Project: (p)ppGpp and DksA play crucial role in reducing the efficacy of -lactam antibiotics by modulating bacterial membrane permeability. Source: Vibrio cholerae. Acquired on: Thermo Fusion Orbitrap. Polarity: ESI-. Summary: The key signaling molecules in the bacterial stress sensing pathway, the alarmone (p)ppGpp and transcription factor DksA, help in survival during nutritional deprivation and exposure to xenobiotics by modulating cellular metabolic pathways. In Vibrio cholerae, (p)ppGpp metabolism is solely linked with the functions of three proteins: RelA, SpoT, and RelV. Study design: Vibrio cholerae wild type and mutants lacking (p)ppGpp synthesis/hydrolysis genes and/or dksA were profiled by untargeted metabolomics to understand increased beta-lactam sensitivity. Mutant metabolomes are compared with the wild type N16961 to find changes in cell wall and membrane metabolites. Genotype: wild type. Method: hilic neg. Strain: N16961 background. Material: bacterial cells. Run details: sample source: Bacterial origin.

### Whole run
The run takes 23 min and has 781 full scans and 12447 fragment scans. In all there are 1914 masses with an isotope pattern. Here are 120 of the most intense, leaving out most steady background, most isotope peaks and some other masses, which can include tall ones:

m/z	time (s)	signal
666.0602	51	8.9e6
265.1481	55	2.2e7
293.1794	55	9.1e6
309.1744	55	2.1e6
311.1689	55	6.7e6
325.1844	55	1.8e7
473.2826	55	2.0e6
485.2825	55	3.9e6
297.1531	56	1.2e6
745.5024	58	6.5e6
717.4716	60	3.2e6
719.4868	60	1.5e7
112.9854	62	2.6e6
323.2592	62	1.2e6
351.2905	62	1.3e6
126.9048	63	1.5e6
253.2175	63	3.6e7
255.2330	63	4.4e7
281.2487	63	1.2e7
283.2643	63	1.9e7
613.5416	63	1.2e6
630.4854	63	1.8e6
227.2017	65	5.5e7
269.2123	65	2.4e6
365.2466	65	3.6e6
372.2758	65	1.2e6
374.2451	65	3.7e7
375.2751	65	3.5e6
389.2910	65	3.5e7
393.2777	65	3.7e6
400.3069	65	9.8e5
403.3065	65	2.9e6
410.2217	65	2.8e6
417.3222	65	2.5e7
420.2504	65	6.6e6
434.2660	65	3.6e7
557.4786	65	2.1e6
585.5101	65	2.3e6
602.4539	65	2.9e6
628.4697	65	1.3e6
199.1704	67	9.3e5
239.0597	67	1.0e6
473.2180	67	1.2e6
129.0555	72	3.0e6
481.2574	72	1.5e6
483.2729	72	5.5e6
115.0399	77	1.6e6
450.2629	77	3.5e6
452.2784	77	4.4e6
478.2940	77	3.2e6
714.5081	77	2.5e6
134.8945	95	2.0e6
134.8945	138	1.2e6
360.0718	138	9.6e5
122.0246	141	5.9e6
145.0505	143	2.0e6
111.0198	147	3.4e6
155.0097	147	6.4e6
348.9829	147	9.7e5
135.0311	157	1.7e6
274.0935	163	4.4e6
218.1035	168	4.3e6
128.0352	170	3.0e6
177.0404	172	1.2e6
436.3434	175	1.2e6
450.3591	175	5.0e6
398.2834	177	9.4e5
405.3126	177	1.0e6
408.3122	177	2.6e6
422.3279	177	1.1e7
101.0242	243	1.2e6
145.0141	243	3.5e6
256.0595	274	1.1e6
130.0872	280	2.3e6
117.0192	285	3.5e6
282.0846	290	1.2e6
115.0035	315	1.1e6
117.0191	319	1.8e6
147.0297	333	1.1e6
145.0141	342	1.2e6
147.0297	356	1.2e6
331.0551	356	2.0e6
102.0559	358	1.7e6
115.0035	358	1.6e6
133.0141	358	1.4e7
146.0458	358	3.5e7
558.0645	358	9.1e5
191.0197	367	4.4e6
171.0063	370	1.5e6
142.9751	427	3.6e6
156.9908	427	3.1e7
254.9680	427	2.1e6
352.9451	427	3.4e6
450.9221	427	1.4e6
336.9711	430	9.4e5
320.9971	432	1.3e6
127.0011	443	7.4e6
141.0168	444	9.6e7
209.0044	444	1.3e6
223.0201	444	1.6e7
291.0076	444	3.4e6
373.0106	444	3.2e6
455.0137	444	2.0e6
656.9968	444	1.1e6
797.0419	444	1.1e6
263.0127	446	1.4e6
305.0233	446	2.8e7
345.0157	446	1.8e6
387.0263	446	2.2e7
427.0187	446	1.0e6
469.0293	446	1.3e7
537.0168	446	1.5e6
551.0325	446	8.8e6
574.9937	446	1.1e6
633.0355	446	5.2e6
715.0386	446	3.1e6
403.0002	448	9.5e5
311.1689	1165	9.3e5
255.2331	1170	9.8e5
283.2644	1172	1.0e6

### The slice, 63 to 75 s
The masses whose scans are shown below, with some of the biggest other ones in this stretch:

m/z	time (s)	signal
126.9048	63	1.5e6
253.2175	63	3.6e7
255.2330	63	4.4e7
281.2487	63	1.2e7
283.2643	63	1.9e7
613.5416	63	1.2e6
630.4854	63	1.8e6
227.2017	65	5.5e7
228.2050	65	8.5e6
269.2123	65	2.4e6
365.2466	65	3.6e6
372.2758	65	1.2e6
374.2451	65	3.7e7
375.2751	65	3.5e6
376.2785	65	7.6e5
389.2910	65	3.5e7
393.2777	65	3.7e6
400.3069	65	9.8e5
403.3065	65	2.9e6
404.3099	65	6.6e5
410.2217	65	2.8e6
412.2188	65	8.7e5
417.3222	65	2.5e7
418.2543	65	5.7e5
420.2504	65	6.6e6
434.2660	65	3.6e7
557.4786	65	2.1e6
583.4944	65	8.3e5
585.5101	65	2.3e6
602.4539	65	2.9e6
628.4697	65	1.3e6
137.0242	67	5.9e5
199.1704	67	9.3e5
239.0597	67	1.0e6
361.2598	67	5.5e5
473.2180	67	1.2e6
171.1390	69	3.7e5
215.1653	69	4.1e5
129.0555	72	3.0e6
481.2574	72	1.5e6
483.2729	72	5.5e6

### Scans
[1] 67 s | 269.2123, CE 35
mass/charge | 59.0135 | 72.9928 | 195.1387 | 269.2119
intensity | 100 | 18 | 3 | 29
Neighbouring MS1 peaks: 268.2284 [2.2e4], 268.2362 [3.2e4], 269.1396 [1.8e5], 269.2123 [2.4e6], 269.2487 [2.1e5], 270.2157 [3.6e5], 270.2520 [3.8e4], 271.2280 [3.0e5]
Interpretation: The ion is C16H29O3-.

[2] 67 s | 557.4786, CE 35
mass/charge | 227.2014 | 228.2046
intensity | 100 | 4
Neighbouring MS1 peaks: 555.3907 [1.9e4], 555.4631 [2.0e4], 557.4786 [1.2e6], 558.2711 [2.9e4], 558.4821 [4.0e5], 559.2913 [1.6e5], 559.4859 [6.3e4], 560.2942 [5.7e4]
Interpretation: Ion formula probably C33H65O6-. Another ion of the same compound would help confirm this.

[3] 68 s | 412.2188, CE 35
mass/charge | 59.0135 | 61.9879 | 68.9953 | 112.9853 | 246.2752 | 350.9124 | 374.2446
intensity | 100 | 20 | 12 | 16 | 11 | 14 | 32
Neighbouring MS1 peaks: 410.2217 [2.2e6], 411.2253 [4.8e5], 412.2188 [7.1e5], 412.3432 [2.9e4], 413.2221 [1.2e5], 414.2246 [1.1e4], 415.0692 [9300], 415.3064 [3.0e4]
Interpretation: Ion formula probably C21H33ClN3O3-. The selected precursor is its M+2 isotope peak.

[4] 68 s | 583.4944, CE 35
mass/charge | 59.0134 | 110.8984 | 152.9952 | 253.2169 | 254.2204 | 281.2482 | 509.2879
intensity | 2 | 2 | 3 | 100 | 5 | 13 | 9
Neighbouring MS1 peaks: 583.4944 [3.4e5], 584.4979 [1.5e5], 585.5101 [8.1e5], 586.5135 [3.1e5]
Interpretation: Ion formula probably C35H67O6-.

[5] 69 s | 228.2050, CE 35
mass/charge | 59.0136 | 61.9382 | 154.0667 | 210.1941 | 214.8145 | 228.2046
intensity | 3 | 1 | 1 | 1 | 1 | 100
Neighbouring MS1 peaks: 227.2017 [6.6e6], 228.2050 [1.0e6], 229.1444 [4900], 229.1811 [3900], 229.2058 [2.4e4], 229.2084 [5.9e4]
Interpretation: Losses from the precursor: H2O to 210.1941. C14H27O2-; most likely C14H28O2 as [M-H]-. No structure assigned. The selected precursor is its M+1 isotope peak.

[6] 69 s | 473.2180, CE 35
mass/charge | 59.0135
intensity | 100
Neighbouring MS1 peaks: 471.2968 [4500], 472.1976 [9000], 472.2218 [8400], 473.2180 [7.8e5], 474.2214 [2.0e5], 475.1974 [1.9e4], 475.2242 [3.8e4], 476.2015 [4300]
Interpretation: Ion formula probably C26H33O8-. A better scan would help confirm this.

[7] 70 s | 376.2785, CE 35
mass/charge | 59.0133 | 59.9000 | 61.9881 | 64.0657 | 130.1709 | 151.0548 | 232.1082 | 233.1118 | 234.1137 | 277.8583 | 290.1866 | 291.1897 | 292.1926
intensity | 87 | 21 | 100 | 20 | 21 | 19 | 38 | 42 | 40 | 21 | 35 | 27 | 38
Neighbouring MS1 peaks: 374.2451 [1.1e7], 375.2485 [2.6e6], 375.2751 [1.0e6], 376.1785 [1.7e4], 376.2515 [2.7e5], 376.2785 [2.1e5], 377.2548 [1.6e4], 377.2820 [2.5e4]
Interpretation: Ion formula probably C20H39O6-. The selected precursor is its M+1 isotope peak. The spectrum may be mixed.

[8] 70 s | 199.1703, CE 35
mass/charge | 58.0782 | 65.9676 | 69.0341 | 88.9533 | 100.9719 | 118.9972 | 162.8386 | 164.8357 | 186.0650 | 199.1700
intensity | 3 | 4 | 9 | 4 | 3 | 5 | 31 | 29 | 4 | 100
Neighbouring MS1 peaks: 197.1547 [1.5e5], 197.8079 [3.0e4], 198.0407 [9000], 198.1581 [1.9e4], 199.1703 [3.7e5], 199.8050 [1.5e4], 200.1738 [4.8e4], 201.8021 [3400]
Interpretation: C12H23O2-; most likely C12H24O2 as [M-H]-. No structure assigned.

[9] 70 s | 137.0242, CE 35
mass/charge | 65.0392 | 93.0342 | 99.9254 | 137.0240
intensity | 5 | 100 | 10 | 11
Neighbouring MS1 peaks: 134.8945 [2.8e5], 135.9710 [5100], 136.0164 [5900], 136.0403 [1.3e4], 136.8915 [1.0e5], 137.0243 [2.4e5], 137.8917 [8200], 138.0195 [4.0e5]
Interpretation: Losses from the precursor: CO2 to 93.0342. C7H5O3-; most likely C7H6O3 as [M-H]-. No structure assigned. Class: Benzene and substituted derivatives.

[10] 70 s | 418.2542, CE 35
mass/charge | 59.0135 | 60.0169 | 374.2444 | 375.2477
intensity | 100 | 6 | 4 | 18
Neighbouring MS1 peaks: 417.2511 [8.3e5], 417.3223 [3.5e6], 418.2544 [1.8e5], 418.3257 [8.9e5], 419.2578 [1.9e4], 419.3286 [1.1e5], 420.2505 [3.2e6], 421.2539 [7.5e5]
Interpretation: No formula scored well. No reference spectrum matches. The spectrum may be mixed.

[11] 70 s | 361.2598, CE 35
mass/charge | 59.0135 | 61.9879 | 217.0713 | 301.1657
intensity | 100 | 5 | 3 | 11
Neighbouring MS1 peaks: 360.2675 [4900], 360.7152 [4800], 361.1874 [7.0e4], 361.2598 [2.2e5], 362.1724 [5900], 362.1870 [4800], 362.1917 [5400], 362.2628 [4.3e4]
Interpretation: The ion is C19H37O6-.

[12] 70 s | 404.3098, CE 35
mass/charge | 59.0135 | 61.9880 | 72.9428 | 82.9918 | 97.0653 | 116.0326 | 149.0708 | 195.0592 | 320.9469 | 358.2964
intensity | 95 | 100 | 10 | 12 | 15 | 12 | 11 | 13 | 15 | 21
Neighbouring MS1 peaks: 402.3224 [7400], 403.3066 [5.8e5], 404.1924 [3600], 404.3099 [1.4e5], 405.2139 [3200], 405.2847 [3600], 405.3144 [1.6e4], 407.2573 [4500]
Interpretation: Ion formula probably C22H43O6-. The selected precursor is its M+1 isotope peak.

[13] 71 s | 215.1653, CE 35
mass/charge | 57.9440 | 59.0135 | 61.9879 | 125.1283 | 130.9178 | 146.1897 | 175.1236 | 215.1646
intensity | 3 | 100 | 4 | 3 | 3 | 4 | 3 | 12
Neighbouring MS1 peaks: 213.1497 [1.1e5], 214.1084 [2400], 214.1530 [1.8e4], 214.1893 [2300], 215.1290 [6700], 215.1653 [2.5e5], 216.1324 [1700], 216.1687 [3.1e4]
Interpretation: Tentatively 3-hydroxylauric acid, CCCCCCCCCC(O)CC(=O)O or a related isomer (C12H24O3, [M-H]-).

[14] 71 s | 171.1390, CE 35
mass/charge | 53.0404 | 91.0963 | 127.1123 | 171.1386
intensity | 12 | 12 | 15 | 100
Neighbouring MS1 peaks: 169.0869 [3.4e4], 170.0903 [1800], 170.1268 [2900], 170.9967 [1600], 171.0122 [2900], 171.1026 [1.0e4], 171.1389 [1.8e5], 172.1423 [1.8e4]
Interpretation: C10H19O2-; most likely C10H20O2 as [M-H]-. No structure assigned.

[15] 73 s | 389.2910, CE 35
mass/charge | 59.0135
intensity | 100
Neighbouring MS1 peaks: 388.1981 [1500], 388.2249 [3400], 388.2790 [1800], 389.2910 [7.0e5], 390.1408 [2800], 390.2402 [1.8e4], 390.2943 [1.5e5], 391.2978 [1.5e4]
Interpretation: Ion formula probably C21H41O6-.

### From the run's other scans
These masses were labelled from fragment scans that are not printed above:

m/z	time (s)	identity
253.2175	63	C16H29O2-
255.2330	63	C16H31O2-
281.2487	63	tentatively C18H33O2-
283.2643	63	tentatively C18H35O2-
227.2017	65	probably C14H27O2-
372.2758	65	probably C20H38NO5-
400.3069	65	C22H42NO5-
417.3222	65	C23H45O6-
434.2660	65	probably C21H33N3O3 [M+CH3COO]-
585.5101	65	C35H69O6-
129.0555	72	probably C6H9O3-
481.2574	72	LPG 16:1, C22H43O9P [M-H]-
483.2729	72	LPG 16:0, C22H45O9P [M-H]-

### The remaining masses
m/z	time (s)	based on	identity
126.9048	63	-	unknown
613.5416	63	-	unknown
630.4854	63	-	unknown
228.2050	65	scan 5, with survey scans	probably an isotope peak of 227.2017
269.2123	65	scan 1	C16H29O3-
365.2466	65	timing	probably [M+Cl]- of the molecule that gives 389.2910 (tentatively C19H38O4)
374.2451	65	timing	probably [M-H]- of the molecule that gives 434.2660 (C21H33N3O3)
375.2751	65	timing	probably [M+HCOO]- of the molecule that gives 389.2910 (tentatively C19H38O4)
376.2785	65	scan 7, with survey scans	probably an isotope peak of 375.2751
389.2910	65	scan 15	tentatively C21H41O6-, which with 375.2751 and 365.2466 fits [M+CH3COO]- of C19H38O4
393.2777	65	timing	probably [M+Cl]- of the molecule that gives 417.3222 (C21H42O4)
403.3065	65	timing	probably [M+HCOO]- of the molecule that gives 417.3222 (C21H42O4)
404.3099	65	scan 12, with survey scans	probably an isotope peak of 403.3065
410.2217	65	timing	probably [M+Cl]- of the molecule that gives 434.2660 (C21H33N3O3)
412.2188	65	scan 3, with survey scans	probably an isotope peak of 410.2217
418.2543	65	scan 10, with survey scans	probably an isotope peak of 417.2511
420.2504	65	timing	probably [M+HCOO]- of the molecule that gives 434.2660 (C21H33N3O3)
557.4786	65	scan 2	tentatively C33H65O6-
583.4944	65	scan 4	tentatively C35H67O6-
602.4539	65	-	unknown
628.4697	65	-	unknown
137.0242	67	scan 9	probably C7H6O3 [M-H]-
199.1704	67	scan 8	probably C12H24O2 [M-H]-
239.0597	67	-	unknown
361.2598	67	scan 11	C19H37O6-
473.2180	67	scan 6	tentatively C26H33O8-
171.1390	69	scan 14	probably C10H20O2 [M-H]-
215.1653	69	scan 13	tentatively 3-hydroxylauric acid or an isomer, C12H24O3 [M-H]-

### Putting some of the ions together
- At 65 s, 4 masses probably come from one molecule, C21H33N3O3: 434.2660 [M+CH3COO]-, 374.2451 [M-H]-, 420.2504 [M+HCOO]- and 410.2217 [M+Cl]-.
- At 65 s, 3 masses probably come from one molecule, C19H38O4: 389.2910 [M+CH3COO]-, 375.2751 [M+HCOO]- and 365.2466 [M+Cl]-.
- At 65 s, 3 masses probably come from one molecule, C21H42O4: 417.3222 [M+CH3COO]-, 403.3065 [M+HCOO]- and 393.2777 [M+Cl]-.